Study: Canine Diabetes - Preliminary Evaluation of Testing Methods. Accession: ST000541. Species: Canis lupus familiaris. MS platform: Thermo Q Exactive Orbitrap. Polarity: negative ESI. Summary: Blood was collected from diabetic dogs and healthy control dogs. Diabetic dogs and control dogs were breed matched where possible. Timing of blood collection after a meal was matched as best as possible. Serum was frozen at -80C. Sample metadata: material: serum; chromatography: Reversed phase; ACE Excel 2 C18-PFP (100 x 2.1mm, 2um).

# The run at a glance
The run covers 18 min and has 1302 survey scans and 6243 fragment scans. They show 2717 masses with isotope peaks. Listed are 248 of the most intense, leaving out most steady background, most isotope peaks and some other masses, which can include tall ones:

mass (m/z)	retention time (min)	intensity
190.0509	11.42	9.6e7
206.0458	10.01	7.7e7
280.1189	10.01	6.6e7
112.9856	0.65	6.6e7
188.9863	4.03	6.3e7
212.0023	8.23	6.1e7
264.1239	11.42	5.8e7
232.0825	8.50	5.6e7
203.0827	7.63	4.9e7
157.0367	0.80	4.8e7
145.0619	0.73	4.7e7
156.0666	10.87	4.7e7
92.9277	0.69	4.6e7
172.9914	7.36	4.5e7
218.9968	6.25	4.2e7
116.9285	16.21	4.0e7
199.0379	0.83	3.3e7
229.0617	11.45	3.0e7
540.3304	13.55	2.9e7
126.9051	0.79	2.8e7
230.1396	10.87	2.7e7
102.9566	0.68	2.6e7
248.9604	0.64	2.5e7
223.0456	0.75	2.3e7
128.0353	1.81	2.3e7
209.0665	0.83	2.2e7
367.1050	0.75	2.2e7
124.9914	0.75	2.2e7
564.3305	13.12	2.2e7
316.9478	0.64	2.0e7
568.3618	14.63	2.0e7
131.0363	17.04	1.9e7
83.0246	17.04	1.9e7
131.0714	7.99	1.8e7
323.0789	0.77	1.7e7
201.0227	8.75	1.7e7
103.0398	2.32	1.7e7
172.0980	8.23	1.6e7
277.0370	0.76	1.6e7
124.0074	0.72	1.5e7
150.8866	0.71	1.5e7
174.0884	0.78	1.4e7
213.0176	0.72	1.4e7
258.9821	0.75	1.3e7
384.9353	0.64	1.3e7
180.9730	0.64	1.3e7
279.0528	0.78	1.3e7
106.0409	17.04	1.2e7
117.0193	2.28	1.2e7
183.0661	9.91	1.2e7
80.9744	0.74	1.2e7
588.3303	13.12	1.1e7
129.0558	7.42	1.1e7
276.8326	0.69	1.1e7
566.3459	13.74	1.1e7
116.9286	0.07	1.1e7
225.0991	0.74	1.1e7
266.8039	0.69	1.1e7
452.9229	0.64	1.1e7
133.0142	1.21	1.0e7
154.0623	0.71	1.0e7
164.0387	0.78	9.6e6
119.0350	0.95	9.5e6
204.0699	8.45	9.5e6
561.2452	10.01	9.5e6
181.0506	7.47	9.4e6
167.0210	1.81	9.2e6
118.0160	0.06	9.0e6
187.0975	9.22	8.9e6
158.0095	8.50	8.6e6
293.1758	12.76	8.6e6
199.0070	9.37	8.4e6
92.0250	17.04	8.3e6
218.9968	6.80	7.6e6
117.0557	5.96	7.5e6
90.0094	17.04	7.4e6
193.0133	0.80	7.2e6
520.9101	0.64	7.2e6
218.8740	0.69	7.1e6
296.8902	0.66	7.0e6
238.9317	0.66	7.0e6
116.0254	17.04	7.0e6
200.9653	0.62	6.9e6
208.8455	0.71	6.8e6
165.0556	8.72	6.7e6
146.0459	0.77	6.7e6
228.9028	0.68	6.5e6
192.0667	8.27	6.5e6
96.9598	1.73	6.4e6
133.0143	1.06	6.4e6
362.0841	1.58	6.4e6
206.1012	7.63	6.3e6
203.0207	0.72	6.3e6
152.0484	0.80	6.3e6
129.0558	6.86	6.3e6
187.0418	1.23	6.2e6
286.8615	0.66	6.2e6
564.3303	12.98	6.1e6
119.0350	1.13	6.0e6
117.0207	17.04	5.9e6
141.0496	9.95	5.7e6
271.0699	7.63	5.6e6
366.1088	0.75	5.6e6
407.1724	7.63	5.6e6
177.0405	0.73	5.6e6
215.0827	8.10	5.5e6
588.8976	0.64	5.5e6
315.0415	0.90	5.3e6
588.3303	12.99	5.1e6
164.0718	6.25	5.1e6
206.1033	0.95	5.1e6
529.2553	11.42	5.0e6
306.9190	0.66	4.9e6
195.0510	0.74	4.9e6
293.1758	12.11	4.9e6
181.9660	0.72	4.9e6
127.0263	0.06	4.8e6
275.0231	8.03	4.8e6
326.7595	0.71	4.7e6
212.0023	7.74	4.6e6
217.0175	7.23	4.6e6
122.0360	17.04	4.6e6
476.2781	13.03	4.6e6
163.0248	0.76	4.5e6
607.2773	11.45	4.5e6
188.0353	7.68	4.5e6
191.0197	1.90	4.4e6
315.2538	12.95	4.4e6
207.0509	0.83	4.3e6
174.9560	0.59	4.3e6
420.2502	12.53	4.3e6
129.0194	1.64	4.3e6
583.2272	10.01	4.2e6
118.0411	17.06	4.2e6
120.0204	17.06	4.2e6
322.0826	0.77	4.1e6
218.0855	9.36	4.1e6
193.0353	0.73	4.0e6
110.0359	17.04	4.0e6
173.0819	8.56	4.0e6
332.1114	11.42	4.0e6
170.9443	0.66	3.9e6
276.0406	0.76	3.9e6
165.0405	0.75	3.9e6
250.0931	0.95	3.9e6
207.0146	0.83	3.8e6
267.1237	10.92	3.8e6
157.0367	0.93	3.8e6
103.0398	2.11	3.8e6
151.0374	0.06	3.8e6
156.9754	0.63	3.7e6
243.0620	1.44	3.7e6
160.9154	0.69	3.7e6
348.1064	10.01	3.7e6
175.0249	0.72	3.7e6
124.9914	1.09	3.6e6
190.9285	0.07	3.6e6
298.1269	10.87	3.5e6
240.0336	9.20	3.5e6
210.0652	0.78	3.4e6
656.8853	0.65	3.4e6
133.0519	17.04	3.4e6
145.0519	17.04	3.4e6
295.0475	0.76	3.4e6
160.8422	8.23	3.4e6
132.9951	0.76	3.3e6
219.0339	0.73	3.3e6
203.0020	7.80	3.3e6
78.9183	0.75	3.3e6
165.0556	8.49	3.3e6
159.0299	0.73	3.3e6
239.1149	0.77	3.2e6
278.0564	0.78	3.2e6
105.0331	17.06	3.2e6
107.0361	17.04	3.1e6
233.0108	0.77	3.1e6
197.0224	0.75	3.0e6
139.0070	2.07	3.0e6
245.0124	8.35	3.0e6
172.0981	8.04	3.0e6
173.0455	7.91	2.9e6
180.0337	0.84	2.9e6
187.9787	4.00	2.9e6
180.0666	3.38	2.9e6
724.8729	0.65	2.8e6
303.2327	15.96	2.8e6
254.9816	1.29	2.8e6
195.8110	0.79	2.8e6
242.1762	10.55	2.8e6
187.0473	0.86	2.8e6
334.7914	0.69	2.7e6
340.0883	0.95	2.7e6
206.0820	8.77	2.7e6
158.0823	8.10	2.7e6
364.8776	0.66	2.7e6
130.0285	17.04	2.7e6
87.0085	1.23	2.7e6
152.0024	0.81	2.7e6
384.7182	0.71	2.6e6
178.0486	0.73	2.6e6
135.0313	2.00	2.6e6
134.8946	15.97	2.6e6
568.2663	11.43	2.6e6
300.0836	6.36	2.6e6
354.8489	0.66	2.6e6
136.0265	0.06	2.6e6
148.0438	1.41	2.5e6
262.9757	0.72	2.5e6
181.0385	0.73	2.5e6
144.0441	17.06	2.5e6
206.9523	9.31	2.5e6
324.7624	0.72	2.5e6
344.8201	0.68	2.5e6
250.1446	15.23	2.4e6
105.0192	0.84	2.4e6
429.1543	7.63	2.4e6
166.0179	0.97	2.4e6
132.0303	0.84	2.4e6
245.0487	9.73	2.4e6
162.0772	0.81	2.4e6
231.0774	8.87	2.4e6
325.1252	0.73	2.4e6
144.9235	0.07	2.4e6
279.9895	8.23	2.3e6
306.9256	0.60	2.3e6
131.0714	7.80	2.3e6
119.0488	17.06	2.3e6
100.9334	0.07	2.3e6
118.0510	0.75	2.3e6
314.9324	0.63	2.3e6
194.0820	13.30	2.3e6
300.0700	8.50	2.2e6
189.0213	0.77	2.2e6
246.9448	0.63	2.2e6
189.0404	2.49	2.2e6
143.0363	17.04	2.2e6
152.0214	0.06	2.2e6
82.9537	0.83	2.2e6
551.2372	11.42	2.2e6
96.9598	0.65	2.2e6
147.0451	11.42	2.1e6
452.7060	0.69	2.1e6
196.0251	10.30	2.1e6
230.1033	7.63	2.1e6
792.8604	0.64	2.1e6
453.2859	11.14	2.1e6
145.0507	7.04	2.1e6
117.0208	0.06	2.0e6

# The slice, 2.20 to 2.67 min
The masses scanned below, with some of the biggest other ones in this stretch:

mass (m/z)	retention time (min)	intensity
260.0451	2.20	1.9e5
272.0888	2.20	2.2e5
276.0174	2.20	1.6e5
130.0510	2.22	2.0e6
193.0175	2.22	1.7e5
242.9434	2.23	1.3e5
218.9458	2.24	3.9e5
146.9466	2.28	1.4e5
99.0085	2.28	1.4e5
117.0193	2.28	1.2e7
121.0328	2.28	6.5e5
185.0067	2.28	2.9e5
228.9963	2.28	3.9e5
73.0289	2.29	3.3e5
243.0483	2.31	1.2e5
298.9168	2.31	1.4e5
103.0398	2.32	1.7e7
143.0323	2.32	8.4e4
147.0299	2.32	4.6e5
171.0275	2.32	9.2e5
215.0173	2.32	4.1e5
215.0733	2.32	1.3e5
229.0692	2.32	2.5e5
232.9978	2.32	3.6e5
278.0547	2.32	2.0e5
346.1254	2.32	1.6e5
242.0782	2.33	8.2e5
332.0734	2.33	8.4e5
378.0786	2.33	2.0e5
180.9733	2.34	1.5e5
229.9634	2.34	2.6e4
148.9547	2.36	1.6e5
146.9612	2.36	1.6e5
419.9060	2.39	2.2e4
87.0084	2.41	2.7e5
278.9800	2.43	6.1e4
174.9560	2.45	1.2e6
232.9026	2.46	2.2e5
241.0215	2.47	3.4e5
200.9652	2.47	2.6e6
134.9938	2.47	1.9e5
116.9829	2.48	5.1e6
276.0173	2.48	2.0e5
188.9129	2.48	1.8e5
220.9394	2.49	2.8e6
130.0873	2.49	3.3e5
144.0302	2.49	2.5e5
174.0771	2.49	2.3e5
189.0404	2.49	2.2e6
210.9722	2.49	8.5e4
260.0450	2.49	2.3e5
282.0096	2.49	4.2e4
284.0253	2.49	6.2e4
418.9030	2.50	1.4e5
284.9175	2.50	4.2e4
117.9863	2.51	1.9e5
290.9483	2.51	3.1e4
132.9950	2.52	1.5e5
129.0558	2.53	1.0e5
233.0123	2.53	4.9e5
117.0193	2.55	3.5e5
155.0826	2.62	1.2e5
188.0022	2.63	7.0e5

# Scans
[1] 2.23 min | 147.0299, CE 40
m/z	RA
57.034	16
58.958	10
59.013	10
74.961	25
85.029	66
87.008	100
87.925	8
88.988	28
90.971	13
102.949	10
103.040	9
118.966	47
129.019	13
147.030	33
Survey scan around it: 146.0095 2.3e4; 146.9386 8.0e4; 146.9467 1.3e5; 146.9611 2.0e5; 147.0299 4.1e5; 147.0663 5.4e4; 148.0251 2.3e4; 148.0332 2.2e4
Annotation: The ion is C5H7O5-. Confidence 1.00.
Assigned peaks:
  57.034 = C3H5O- (C2H2O4 lost)
  59.013 = C2H3O2- (C3H4O3 lost)
  85.029 = C4H5O2- (CH2O3 lost)
  87.008 = C3H3O3- (C2H4O2 lost)
  88.988 = C2HO4- (C3H6O lost)
  103.040 = C4H7O3- (CO2 lost)
  129.019 = C5H5O4- (H2O lost)
  147.030 = precursor

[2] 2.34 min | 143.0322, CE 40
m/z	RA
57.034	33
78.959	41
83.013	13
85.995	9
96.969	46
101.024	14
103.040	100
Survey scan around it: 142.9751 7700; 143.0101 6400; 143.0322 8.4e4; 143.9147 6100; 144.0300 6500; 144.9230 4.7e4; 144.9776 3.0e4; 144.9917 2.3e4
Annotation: Best ion formula, uncertain: C6H7O4-. Confidence 0.87.
Assigned peaks:
  57.034 = C3H5O- (C3H2O3 lost)
  83.013 = C4H3O2- (C2H4O2 lost)
  101.024 = C4H5O3- (C2H2O lost)

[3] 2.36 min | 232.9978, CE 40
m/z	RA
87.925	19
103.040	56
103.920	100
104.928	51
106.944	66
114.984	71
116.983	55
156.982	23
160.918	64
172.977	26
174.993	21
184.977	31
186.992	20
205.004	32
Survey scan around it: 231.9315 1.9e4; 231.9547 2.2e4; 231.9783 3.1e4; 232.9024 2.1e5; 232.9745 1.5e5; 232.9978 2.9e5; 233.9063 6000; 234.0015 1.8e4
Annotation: Likely inorganic or metal-containing ion. Confidence 0.80. The spectrum may be mixed.

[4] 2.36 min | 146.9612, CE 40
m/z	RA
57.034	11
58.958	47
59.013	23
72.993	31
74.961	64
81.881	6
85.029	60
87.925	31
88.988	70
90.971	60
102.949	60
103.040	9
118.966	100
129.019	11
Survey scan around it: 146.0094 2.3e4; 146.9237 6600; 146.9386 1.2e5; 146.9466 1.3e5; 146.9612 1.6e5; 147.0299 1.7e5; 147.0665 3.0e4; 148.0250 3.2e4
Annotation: Likely inorganic or metal-containing ion. Confidence 0.80. The spectrum may be mixed.

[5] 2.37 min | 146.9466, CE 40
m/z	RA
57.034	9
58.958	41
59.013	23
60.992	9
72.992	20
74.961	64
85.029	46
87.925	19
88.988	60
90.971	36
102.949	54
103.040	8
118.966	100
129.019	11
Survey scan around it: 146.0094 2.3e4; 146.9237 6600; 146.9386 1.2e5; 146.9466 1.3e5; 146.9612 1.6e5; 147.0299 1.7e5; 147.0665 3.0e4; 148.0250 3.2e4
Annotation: Likely inorganic or metal-containing ion. Confidence 0.80. The spectrum may be mixed.

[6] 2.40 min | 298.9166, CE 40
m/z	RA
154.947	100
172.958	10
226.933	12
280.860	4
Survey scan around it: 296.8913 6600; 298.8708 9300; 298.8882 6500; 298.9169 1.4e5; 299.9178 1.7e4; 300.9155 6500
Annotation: Likely inorganic or metal-containing ion. Confidence 0.80.

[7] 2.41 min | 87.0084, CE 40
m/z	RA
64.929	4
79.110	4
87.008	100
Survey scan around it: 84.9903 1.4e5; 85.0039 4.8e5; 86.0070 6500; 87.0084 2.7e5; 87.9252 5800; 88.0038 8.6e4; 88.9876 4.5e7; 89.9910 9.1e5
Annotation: Best ion formula, uncertain: C3H3O3-. A better scan would help confirm this.

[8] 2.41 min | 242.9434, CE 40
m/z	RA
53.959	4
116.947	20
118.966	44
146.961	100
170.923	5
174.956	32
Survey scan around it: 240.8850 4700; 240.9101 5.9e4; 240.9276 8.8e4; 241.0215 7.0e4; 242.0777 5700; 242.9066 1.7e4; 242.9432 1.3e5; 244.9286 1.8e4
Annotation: Likely inorganic or metal-containing ion. Confidence 0.80.

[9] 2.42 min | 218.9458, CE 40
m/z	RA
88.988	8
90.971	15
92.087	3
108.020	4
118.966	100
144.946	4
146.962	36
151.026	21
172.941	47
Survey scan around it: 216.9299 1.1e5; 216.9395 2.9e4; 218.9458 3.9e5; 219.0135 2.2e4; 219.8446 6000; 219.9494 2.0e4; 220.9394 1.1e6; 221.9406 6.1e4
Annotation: Likely inorganic or metal-containing ion. Confidence 0.80.

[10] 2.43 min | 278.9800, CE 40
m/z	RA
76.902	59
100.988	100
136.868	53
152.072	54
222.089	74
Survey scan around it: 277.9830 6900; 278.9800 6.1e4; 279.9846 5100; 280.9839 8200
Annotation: Likely inorganic or metal-containing ion. Confidence 0.65.

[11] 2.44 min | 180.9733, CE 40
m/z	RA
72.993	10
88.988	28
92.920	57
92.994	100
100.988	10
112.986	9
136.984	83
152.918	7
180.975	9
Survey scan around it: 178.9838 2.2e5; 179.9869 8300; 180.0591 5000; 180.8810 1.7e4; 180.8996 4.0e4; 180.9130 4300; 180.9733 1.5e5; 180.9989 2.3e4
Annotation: Likely inorganic or metal-containing ion. Confidence 0.80.

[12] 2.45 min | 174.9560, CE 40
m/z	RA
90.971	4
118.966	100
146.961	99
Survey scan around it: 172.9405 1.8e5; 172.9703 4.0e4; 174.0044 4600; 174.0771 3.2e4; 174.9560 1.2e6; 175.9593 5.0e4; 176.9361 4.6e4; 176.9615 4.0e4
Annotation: Likely calcium adduct ion: CaC3H3O6-. Confidence 0.89.

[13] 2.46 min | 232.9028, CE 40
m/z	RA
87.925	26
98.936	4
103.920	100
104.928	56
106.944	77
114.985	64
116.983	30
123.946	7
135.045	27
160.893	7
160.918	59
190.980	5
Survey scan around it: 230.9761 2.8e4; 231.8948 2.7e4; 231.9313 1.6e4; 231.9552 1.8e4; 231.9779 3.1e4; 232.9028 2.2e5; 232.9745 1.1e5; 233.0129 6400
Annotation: Likely inorganic or metal-containing ion. Confidence 0.80.

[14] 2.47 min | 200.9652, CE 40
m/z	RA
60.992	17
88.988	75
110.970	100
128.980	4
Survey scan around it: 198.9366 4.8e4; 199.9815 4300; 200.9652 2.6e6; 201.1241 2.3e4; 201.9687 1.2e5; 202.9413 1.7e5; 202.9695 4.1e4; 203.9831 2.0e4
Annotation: Likely inorganic or metal-containing ion. Confidence 0.80.

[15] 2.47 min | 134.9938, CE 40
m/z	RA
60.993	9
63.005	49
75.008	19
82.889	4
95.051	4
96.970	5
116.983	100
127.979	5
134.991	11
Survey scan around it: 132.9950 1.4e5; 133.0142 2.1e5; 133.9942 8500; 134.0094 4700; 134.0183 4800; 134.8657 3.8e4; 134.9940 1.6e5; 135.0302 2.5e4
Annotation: Best ion formula, uncertain: C3H3O6-. Confidence 0.51.
Assigned peaks:
  60.993 = CHO3- (C2H2O3 lost)
  116.983 = C3HO5- (H2O lost)

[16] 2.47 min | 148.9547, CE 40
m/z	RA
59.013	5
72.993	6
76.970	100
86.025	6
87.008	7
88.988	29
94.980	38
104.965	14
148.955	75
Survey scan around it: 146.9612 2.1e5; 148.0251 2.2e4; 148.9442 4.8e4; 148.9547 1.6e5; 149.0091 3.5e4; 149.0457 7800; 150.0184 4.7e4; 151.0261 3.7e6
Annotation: Likely inorganic or metal-containing ion. Confidence 0.80.

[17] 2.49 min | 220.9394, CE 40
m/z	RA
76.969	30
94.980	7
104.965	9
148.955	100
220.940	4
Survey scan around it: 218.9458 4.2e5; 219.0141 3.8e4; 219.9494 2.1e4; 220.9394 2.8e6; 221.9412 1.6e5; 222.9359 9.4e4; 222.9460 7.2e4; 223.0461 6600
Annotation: Likely inorganic or metal-containing ion. Confidence 0.80.

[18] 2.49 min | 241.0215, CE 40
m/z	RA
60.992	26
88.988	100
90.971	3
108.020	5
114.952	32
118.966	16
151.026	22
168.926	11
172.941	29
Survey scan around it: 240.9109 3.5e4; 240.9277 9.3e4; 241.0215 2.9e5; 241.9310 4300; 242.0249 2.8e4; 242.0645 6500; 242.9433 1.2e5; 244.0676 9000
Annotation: Best ion formula, uncertain: C7H5N4O6-. Confidence 0.71.
Assigned peaks:
  60.992 = CHO3-
  88.988 = C2HO4-
  108.020 = C4H2N3O-
  151.026 = C5H3N4O2- (C2H2O4 lost)

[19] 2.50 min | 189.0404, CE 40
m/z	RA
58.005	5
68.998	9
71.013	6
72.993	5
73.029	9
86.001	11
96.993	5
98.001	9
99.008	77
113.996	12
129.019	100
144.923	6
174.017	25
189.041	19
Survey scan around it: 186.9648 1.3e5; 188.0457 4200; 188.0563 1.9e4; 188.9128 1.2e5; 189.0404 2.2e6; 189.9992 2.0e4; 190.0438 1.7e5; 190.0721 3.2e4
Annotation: The ion is C7H9O6-. A better scan would help confirm this. Confidence 0.98.
Assigned peaks:
  68.998 = C3HO2-
  71.013 = C3H3O2-
  72.993 = C2HO3-
  73.029 = C3H5O2-
  96.993 = C4HO3- (C3H8O3 lost)
  99.008 = C4H3O3- (C3H6O3 lost)
  113.996 = C4H2O4-•
  129.019 = C5H5O4- (C2H4O2 lost)
  174.017 = C6H6O6-•
  189.041 = precursor

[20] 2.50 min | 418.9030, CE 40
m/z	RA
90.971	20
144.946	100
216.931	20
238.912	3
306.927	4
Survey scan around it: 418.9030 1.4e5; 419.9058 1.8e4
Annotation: Likely inorganic or metal-containing ion. Confidence 0.80.

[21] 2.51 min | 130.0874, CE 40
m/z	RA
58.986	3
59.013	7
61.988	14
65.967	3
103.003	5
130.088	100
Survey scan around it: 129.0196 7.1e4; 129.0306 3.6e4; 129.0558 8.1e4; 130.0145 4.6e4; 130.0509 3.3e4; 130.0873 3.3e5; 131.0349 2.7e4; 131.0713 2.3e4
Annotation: The ion is C6H12NO2-.

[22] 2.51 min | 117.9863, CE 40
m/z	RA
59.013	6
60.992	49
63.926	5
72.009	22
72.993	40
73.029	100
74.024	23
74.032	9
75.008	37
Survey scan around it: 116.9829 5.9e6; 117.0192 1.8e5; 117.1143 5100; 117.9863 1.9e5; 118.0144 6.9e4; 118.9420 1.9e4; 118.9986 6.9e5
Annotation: The ion is C3HO5-. The selected precursor is its M+1 isotope peak.

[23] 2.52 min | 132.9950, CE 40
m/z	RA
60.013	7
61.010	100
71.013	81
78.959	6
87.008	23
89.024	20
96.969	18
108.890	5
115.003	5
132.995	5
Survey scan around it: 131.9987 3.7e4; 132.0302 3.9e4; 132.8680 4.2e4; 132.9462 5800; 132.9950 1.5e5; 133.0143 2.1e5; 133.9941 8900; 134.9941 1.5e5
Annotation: Formula: undetermined. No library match. The spectrum may be mixed.

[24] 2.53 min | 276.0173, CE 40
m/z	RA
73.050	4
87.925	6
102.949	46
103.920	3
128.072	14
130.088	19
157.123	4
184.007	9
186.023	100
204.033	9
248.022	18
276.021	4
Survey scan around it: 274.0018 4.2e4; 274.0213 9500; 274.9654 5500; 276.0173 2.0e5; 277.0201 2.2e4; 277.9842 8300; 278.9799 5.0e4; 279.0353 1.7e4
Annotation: Precursor loses CO to 248.022. Formula: undetermined. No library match.

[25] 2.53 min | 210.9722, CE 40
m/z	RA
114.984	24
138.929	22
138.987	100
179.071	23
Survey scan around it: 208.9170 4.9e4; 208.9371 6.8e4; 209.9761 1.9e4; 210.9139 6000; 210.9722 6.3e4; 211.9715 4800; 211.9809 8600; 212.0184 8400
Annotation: Likely inorganic or metal-containing ion. Confidence 0.65.

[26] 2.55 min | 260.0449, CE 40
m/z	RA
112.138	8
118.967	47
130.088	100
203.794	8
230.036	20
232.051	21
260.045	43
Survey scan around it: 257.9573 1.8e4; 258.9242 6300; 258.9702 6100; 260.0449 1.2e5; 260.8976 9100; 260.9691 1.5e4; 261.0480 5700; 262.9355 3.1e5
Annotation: Precursor loses CO to 232.051, CH2O to 230.036. Formula: undetermined. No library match.

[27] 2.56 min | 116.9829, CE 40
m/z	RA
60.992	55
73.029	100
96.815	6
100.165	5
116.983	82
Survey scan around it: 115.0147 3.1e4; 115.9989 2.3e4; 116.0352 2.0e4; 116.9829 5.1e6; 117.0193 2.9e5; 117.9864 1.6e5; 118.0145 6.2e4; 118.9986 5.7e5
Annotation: The ion is C3HO5-. A better scan would help confirm this.

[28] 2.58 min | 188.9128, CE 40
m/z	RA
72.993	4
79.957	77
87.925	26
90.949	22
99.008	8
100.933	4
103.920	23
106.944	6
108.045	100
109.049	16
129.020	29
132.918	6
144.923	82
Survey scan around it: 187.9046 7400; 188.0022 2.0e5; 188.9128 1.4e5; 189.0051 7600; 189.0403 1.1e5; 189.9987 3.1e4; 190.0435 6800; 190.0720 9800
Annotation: Likely inorganic or metal-containing ion. Confidence 0.80.

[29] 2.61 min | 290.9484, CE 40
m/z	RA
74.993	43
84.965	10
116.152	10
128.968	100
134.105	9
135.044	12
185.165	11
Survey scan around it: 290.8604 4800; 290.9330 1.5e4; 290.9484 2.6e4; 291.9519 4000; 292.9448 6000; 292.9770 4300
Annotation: Likely inorganic or metal-containing ion. Confidence 0.80.

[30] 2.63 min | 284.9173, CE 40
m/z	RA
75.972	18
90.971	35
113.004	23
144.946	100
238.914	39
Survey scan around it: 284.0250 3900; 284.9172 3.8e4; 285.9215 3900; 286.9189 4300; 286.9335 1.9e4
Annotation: Likely inorganic or metal-containing ion. Confidence 0.65.

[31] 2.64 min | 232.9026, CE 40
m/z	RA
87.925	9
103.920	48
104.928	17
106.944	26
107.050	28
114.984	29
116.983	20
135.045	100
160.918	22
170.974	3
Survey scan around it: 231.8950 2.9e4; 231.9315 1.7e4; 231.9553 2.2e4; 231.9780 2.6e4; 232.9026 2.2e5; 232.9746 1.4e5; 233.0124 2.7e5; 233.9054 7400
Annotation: Likely inorganic or metal-containing ion. A better scan would help confirm this. Confidence 0.78. The spectrum may be mixed.

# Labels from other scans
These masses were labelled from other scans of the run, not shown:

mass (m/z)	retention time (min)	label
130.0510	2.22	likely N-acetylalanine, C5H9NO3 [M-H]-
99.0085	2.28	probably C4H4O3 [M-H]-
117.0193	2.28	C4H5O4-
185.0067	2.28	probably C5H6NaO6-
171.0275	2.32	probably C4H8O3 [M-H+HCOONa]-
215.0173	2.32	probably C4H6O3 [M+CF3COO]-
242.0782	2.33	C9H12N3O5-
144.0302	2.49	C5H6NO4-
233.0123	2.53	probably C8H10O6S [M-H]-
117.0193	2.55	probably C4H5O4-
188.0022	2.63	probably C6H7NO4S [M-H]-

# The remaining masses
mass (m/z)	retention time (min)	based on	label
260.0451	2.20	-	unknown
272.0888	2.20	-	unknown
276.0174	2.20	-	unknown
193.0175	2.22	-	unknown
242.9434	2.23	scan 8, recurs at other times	probably an inorganic or metal-containing ion (perhaps background, or a peak's tail)
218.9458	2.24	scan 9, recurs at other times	probably an inorganic or metal-containing ion (perhaps background, or a peak's tail)
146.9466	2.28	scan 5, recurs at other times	probably an inorganic or metal-containing ion (perhaps background, or a peak's tail)
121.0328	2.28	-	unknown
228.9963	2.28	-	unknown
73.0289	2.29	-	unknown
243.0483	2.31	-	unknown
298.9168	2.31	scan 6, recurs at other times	probably an inorganic or metal-containing ion (perhaps background, or a peak's tail)
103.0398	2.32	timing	probably [M-H]- of the molecule that gives 171.0275 (C4H8O3)
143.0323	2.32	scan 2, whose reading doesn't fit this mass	unknown
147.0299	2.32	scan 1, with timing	probably [M+HCOO]- of the molecule that gives 215.0173 (C4H6O3)
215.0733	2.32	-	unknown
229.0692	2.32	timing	probably [2M+Na-2H]- of the molecule that gives 171.0275 (C4H8O3)
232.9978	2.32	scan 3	probably an inorganic or metal-containing ion
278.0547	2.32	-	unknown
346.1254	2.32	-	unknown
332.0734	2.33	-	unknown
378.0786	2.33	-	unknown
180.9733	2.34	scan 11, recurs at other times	probably an inorganic or metal-containing ion (perhaps background, or a peak's tail)
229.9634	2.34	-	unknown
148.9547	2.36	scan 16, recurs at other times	probably an inorganic or metal-containing ion (perhaps background, or a peak's tail)
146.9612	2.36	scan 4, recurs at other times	probably an inorganic or metal-containing ion (perhaps background, or a peak's tail)
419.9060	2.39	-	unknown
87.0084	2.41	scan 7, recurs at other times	tentatively C3H3O3- (perhaps background, or a peak's tail)
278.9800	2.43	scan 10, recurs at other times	probably an inorganic or metal-containing ion (perhaps background, or a peak's tail)
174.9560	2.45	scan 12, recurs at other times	probably a calcium adduct ion (perhaps background, or a peak's tail)
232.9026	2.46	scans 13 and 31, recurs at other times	probably an inorganic or metal-containing ion (perhaps background, or a peak's tail)
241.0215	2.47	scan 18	tentatively C7H5N4O6-
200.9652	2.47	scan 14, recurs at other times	probably an inorganic or metal-containing ion (perhaps background, or a peak's tail)
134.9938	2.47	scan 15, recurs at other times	tentatively C3H3O6- (perhaps background, or a peak's tail)
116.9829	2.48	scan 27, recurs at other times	probably C3HO5- (perhaps background, or a peak's tail)
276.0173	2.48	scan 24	unknown
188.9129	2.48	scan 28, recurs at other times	probably an inorganic or metal-containing ion (perhaps background, or a peak's tail)
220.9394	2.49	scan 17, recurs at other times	probably an inorganic or metal-containing ion (perhaps background, or a peak's tail)
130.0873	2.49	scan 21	probably C6H12NO2-
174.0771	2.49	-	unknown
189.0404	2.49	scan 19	probably C7H9O6-
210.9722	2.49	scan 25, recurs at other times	probably an inorganic or metal-containing ion (perhaps background, or a peak's tail)
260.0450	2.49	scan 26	unknown
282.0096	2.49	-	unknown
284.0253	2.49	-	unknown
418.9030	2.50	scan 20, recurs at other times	probably an inorganic or metal-containing ion (perhaps background, or a peak's tail)
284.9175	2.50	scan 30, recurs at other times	probably an inorganic or metal-containing ion (perhaps background, or a peak's tail)
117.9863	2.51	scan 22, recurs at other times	perhaps an isotope peak of C3HO5- (perhaps background, or a peak's tail)
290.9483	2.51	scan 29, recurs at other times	probably an inorganic or metal-containing ion (perhaps background, or a peak's tail)
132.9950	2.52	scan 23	unknown
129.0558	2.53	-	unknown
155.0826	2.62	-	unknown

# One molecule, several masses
- At 2.32 min, 3 masses probably come from one molecule, C4H8O3: 171.0275 [M-H+HCOONa]-, 103.0398 [M-H]- and 229.0692 [2M+Na-2H]-.
- At 2.32 min, 2 masses probably come from one molecule, C4H6O3: 215.0173 [M+CF3COO]- and 147.0299 [M+HCOO]-.